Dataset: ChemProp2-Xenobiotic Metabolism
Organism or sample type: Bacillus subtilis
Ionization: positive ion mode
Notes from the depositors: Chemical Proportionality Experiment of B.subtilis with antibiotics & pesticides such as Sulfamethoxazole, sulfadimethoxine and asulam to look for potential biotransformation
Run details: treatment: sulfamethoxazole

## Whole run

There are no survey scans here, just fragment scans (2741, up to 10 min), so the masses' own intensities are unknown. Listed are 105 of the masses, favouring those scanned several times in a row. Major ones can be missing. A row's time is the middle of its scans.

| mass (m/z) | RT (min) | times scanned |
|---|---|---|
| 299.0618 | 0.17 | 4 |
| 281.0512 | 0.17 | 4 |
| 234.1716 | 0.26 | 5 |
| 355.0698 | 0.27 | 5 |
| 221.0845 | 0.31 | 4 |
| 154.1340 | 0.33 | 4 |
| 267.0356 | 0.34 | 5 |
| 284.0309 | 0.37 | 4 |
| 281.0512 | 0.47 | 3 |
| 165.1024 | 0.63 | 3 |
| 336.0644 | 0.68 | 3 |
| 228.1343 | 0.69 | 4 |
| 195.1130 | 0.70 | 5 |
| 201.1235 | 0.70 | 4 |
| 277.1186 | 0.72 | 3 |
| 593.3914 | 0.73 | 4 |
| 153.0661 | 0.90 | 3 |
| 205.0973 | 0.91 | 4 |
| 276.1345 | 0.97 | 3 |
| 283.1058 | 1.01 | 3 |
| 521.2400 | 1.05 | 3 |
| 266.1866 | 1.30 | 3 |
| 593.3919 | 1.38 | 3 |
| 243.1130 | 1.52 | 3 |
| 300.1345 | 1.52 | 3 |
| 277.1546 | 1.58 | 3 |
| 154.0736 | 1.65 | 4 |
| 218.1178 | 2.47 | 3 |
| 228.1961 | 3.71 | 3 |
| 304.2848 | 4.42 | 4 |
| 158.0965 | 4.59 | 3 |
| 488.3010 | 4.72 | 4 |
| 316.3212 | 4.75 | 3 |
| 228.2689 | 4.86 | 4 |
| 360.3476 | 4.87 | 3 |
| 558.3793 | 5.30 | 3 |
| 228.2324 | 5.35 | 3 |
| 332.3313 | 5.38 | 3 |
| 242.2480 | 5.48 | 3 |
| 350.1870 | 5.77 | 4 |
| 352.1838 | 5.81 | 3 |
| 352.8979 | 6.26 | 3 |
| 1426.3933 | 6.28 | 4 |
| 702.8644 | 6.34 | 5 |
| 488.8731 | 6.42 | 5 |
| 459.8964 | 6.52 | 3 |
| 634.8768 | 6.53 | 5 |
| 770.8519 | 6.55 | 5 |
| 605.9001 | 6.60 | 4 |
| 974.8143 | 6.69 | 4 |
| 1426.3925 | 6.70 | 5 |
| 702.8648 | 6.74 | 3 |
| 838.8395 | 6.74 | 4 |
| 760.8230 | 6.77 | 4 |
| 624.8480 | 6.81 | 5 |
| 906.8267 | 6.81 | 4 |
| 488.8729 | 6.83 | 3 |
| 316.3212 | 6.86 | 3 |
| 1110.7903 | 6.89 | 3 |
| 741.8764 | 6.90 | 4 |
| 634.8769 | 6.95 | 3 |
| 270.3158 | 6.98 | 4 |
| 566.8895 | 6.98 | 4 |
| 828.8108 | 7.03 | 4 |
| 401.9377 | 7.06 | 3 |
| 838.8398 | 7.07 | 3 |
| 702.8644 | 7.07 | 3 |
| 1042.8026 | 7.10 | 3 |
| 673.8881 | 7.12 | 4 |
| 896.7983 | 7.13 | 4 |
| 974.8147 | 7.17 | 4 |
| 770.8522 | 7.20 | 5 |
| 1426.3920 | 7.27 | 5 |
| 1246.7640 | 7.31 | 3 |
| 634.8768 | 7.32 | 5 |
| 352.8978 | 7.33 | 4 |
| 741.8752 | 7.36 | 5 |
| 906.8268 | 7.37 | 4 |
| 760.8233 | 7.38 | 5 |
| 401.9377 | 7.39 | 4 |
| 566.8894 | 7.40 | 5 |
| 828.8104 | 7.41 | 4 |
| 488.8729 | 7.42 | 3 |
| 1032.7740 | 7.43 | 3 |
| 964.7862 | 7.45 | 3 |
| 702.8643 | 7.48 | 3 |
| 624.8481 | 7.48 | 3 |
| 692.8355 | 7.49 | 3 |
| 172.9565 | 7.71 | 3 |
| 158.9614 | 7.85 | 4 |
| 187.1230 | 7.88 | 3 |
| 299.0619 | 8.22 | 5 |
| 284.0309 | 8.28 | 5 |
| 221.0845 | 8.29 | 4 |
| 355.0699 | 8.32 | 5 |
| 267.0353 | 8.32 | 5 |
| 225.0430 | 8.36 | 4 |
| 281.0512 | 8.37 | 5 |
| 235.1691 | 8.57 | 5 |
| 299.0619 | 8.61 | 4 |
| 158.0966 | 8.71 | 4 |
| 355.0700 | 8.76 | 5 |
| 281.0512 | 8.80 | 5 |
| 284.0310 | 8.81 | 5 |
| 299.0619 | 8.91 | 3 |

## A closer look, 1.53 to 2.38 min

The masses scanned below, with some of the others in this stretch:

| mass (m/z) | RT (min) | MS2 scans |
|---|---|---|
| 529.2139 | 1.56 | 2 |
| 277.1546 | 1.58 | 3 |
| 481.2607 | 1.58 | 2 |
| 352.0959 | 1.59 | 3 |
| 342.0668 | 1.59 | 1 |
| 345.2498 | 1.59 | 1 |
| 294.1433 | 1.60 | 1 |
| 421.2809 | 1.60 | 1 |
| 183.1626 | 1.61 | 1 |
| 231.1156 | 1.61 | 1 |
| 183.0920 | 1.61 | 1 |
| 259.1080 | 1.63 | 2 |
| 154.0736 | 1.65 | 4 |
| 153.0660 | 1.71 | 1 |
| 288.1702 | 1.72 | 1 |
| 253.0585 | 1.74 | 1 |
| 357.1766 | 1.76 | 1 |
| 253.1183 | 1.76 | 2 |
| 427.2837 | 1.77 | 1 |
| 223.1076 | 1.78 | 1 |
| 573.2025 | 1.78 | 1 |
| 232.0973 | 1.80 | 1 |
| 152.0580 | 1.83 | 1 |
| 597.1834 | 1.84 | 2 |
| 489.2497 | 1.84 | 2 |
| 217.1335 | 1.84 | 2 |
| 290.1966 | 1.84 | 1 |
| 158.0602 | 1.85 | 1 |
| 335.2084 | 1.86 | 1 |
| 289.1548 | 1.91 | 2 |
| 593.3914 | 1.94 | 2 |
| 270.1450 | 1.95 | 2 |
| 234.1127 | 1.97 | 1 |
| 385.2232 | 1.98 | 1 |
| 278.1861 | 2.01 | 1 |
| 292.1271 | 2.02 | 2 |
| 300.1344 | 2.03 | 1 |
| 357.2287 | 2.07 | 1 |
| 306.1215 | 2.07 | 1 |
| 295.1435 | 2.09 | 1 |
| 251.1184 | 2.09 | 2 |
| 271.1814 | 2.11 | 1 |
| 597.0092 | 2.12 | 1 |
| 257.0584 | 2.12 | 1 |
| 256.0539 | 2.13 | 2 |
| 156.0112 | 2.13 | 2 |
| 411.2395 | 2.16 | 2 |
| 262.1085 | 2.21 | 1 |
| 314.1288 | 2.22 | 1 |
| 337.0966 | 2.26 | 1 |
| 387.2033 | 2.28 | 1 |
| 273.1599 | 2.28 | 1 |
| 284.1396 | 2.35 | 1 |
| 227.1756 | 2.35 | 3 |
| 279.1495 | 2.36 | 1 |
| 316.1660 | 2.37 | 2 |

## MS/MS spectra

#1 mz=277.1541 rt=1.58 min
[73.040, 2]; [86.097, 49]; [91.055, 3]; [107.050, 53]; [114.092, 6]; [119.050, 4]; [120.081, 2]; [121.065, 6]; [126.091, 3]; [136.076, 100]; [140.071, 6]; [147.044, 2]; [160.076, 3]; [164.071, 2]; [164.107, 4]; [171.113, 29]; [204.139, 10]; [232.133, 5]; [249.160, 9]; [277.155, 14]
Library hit: Cyclo(Tyr-Leu); C15H20N2O3; [M+H]+; CC(C)CC1NC(=O)C(Cc2ccc(O)cc2)NC1=O. Stereochemistry is not determined. Belongs to Carboxylic acids and derivatives.
Peak formulas, by exact mass: m/z 277.155 precursor | m/z 249.160 C14H21N2O2+ | m/z 232.133 C14H18NO2+ | m/z 204.139 C13H18NO+ | m/z 171.113 C8H15N2O2+ | m/z 164.071 C9H10NO2+ | m/z 147.044 C9H7O2+ | m/z 136.076 C8H10NO+ | m/z 126.091 C7H12NO+ | m/z 121.065 C8H9O+ | m/z 119.050 C8H7O+ | m/z 114.092 C6H12NO+ | m/z 107.050 C7H7O+ | m/z 91.055 C7H7+ | m/z 86.097 C5H12N+ | m/z 73.040 C2H5N2O+

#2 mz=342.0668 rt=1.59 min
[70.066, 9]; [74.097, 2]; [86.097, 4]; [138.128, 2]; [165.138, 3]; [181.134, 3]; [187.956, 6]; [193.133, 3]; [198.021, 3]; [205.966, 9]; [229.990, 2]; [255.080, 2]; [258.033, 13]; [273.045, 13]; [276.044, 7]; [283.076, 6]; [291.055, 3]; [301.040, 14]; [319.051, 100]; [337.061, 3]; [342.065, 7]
Likely metal adduct ion.

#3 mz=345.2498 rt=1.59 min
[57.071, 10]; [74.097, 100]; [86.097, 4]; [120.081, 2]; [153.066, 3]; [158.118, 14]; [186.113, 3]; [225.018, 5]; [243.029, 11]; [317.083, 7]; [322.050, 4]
Fragments with one fitting formula: 158.118 C8H16NO2+, 74.097 C4H12N+. Ranked ion formulas (unconfirmed): C16H33N4O4+ 0.31.

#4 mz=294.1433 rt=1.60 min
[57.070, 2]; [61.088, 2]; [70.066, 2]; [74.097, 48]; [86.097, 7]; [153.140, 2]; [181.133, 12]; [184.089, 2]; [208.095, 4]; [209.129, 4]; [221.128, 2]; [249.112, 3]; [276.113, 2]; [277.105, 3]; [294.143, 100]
Fragments with one fitting formula: 86.097 C5H12N+, 74.097 C4H12N+.

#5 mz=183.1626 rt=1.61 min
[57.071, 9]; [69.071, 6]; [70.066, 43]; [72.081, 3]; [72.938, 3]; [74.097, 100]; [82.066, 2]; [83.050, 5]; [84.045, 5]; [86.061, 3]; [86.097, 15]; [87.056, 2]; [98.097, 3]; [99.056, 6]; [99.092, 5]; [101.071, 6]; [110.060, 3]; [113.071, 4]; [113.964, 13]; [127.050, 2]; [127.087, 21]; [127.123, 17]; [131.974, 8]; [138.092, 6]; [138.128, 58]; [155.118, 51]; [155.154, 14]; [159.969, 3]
Fragments with one fitting formula: 138.128 C9H16N+, 86.097 C5H12N+, 74.097 C4H12N+.

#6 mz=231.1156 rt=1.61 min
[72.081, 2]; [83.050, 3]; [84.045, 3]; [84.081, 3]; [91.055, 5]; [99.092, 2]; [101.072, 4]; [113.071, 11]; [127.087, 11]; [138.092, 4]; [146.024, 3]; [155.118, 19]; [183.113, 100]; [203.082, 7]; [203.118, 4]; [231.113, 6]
[M+H]+ of C10H18N2O2S; probably 3-(2-methylsulfanylethyl)-6-propan-2-ylpiperazine-2,5-dione, CSCCC1NC(=O)C(C(C)C)NC1=O or a near isomer. Class: Carboximidic acids and derivatives.
Peak formulas, by exact mass: m/z 183.113 C9H15N2O2+ | m/z 155.118 C8H15N2O+ | m/z 127.087 C6H11N2O+ | m/z 113.071 C5H9N2O+ | m/z 91.055 C7H7+

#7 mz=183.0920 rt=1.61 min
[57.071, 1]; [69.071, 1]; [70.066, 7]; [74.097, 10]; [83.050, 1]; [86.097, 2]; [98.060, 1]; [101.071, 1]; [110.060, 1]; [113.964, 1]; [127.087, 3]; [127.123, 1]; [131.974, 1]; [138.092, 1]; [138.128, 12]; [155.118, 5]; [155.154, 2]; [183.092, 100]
Best ion formula, uncertain: C12H11N2+. This ion alone may not settle the call.

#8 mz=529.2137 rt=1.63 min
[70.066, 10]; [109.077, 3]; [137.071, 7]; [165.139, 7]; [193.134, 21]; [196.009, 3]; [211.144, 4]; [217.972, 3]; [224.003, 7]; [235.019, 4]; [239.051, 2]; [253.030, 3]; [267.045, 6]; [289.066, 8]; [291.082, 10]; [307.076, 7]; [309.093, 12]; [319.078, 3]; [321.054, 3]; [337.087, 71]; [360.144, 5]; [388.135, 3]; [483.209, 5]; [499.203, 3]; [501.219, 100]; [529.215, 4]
Mass differences fit CO to 501.219. Fragments with one fitting formula: 165.139 C10H17N2+, 137.071 C7H9N2O+. Ranked ion formulas (unconfirmed): C25H38ClN2O6S+ 0.10.

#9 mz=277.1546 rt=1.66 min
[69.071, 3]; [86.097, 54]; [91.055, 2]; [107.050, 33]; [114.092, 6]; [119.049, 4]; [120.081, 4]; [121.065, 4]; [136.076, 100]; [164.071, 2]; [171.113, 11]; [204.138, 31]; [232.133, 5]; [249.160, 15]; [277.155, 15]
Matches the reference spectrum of Cyclo(Tyr-Leu). Formula C15H20N2O3, ion [M+H]+, structure CC(C)CC1NC(=O)C(Cc2ccc(O)cc2)NC1=O. Isomers are not excluded. Belongs to Organic acids and derivatives > Carboxylic acids and derivatives.
Peak formulas, by exact mass: m/z 277.155 precursor | m/z 249.160 C14H21N2O2+ | m/z 232.133 C14H18NO2+ | m/z 204.138 C13H18NO+ | m/z 171.113 C8H15N2O2+ | m/z 164.071 C9H10NO2+ | m/z 136.076 C8H10NO+ | m/z 121.065 C8H9O+ | m/z 119.049 C8H7O+ | m/z 114.092 C6H12NO+ | m/z 107.050 C7H7O+ | m/z 91.055 C7H7+ | m/z 86.097 C5H12N+ | m/z 69.071 C5H9+

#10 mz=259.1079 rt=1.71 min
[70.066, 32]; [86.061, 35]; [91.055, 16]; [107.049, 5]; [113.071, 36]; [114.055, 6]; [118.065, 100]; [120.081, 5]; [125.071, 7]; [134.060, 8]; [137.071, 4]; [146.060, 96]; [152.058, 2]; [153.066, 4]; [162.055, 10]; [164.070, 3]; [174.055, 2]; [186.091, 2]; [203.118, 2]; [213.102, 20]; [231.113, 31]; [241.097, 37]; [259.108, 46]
Ion formula C14H15N2O3+; adduct and structure open.
Peak formulas, by exact mass: m/z 259.108 precursor | m/z 241.097 C14H13N2O2+ | m/z 231.113 C13H15N2O2+ | m/z 213.102 C13H13N2O+ | m/z 162.055 C9H8NO2+ | m/z 153.066 C7H9N2O2+ | m/z 146.060 C9H8NO+ | m/z 134.060 C8H8NO+ | m/z 125.071 C6H9N2O+ | m/z 120.081 C8H10N+ | m/z 118.065 C8H8N+ | m/z 114.055 C5H8NO2+ | m/z 113.071 C5H9N2O+ | m/z 107.049 C7H7O+ | m/z 91.055 C7H7+ | m/z 86.061 C4H8NO+ | m/z 70.066 C4H8N+

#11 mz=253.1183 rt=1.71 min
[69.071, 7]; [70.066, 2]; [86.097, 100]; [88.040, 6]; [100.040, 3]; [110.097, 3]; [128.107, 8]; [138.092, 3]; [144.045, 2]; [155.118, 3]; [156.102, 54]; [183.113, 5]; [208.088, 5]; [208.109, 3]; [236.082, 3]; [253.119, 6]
Ion formula C12H17N2O4+; adduct and structure open. Class: Carboxylic acids and derivatives.
Peak formulas, by exact mass: m/z 253.119 precursor | m/z 183.113 C9H15N2O2+ | m/z 156.102 C8H14NO2+ | m/z 128.107 C7H14NO+ | m/z 88.040 C3H6NO2+ | m/z 86.097 C5H12N+ | m/z 69.071 C5H9+

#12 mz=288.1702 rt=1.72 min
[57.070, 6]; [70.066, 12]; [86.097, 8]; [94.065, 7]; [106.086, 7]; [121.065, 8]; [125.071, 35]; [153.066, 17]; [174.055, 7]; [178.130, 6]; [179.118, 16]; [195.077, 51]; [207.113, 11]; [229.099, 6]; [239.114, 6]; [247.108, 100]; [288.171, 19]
Fragments with one fitting formula: 153.066 C7H9N2O2+, 125.071 C6H9N2O+, 121.065 C8H9O+, 106.086 C4H12NO2+, 94.065 C6H8N+, 86.097 C5H12N+, 70.066 C4H8N+, 57.070 C4H9+.

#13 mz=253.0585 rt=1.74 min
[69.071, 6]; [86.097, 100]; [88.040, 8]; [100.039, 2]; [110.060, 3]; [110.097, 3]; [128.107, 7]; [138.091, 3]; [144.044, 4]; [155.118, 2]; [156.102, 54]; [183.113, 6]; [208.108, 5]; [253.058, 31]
Ion formula C12H10N2NaO3+; adduct and structure open. This ion alone may not settle the call. Some main peaks are unassigned, so the spectrum may be mixed.

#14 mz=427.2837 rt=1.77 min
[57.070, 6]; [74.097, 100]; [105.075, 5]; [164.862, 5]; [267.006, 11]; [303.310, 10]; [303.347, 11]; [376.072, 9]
Fragments with one fitting formula: 74.097 C4H12N+, 57.070 C4H9+.

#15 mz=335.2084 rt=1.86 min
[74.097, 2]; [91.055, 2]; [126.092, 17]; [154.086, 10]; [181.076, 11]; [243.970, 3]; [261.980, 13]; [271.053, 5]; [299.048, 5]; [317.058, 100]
Fragments with one fitting formula: 154.086 C8H12NO2+, 126.092 C7H12NO+.

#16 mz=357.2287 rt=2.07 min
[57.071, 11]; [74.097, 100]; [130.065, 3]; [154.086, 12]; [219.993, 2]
Ranked ion formulas (unconfirmed): C20H29N4O2+ 0.75. Top candidate: [M+H]+ of C20H28N4O2. Assuming C20H29N4O2+: assigned product ions: 154.086 C8H12NO2+, 74.097 C4H12N+, 57.071 C4H9+.

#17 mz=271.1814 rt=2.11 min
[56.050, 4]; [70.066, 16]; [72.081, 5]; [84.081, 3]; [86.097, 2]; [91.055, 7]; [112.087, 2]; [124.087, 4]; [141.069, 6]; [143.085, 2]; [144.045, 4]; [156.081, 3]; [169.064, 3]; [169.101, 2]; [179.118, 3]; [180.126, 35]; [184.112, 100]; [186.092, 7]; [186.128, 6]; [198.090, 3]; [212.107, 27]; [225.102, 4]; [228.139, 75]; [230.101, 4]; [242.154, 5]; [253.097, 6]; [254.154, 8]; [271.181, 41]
Best ion formula, uncertain: C17H23N2O+.
Peak formulas, by exact mass: m/z 271.181 precursor | m/z 254.154 C17H20NO+ | m/z 242.154 C16H20NO+ | m/z 228.139 C15H18NO+ | m/z 212.107 C14H14NO+ | m/z 186.128 C13H16N+ | m/z 186.092 C12H12NO+ | m/z 184.112 C13H14N+ | m/z 180.126 C10H16N2O+• | m/z 141.069 C11H9+ | m/z 91.055 C7H7+ | m/z 72.081 C4H10N+ | m/z 70.066 C4H8N+

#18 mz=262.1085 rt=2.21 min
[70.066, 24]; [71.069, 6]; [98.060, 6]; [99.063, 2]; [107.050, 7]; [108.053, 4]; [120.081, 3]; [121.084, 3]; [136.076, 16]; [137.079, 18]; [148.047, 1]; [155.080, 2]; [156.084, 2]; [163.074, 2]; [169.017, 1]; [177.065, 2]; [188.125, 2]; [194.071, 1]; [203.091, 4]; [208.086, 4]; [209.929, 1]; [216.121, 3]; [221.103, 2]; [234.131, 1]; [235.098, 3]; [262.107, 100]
Mass differences fit HCN to 235.098. Fragments with one fitting formula: 136.076 C8H10NO+, 120.081 C8H10N+, 107.050 C7H7O+, 98.060 C5H8NO+. Possible markers: 136.076 (tyrosine immonium).

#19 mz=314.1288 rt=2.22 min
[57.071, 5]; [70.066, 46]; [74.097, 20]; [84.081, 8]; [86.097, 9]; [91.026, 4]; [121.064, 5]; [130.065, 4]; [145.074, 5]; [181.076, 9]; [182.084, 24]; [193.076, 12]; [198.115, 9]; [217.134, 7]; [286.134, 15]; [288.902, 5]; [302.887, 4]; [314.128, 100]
Mass differences fit CO to 286.134. Fragments with one fitting formula: 130.065 C9H8N+, 84.081 C5H10N+, 74.097 C4H12N+. Possible markers: 84.081 (lysine or pipecolate immonium).

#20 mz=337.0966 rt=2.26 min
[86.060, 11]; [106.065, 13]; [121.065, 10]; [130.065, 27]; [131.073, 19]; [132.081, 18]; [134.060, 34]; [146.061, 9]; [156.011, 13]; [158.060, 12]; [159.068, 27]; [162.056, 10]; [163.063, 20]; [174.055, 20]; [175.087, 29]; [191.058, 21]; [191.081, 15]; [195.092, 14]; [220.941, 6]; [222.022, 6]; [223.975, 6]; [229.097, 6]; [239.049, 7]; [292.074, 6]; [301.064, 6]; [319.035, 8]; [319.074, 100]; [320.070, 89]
Best ion formula, uncertain: C14H17N4O4S+.
Peak formulas, by exact mass: m/z 320.070 C14H14N3O4S+ | m/z 239.049 C10H11N2O3S+ | m/z 229.097 C13H13N2O2+ | m/z 222.022 C10H8NO3S+ | m/z 191.081 C10H11N2O2+ | m/z 191.058 C8H7N4O2+ | m/z 175.087 C10H11N2O+ | m/z 174.055 C10H8NO2+ | m/z 162.056 C9H8NO2+ | m/z 159.068 C8H7N4+ | m/z 158.060 C10H8NO+ | m/z 156.011 C6H6NO2S+ | m/z 146.061 C9H8NO+ | m/z 134.060 C8H8NO+ | m/z 132.081 C9H10N+ | m/z 131.073 C9H9N+• | m/z 130.065 C9H8N+ | m/z 121.065 C8H9O+ | m/z 106.065 C7H8N+ | m/z 86.060 C4H8NO+

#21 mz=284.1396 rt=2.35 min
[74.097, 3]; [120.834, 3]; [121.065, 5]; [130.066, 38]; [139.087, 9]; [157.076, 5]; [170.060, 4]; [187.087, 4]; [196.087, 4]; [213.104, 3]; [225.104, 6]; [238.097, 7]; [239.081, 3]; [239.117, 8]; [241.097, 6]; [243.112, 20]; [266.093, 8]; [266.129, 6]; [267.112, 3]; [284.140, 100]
Best ion formula, uncertain: C16H18N3O2+.
Peak formulas, by exact mass: m/z 284.140 precursor | m/z 266.129 C16H16N3O+ | m/z 241.097 C14H13N2O2+ | m/z 238.097 C14H12N3O+ | m/z 213.104 C13H13N2O+ | m/z 196.087 C12H10N3+ | m/z 187.087 C11H11N2O+ | m/z 170.060 C11H8NO+ | m/z 157.076 C10H9N2+ | m/z 139.087 C7H11N2O+ | m/z 130.066 C9H8N+ | m/z 121.065 C8H9O+ | m/z 74.097 C4H12N+

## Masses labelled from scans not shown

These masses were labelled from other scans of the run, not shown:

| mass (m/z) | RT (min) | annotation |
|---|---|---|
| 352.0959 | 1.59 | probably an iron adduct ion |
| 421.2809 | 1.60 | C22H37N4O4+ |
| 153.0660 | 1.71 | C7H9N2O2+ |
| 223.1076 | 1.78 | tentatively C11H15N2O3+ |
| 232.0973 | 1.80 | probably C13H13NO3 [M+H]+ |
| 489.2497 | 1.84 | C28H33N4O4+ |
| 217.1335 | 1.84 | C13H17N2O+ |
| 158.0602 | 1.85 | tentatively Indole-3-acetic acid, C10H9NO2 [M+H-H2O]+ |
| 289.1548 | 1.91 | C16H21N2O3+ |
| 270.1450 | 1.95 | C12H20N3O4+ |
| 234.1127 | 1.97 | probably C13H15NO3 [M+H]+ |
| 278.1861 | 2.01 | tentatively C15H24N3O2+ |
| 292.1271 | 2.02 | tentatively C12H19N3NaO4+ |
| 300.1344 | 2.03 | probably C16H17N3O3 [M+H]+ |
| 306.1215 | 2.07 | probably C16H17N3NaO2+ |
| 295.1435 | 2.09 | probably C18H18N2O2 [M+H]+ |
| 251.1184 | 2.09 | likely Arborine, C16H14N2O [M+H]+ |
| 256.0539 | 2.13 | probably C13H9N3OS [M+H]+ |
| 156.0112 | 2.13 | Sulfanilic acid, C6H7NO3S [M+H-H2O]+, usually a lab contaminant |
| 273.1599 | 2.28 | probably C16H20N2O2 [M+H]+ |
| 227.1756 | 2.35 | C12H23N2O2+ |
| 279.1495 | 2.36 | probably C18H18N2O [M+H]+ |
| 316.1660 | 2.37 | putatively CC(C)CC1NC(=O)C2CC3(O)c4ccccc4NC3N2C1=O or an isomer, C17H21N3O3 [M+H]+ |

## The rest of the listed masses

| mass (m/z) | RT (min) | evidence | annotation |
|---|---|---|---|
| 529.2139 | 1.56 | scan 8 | unknown |
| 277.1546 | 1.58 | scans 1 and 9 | putatively Cyclo(Tyr-Leu) or an isomer, C15H20N2O3 [M+H]+ |
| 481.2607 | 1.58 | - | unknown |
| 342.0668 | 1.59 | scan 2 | probably a metal adduct ion |
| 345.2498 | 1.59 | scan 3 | unknown |
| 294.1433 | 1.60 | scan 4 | unknown |
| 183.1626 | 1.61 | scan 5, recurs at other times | unknown (perhaps background, or a peak's tail) |
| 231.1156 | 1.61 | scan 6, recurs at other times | likely 3-(2-methylsulfanylethyl)-6-propan-2-ylpiperazine-2,5-dione or an isomer, C10H18N2O2S [M+H]+ (perhaps background, or a peak's tail) |
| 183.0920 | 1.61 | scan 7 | tentatively C12H11N2+ |
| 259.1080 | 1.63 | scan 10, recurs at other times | C14H15N2O3+ (perhaps background, or a peak's tail) |
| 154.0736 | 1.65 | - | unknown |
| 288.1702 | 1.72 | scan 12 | unknown |
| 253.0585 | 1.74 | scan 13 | probably C12H10N2NaO3+ (the spectrum may be mixed) |
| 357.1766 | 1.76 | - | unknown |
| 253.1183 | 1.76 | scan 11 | C12H17N2O4+ |
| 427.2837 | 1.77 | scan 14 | unknown |
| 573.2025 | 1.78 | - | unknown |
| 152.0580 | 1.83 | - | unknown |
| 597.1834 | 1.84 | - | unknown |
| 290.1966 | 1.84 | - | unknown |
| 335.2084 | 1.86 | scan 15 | unknown |
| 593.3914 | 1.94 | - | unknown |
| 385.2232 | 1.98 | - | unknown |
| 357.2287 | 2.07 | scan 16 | unknown |
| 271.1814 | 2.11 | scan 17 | tentatively C17H23N2O+ |
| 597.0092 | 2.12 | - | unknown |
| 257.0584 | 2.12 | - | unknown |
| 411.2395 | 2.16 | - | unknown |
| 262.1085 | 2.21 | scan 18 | unknown |
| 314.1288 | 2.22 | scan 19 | unknown |
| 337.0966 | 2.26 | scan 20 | tentatively C14H17N4O4S+ |
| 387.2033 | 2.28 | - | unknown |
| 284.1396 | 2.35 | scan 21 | tentatively C16H18N3O2+ |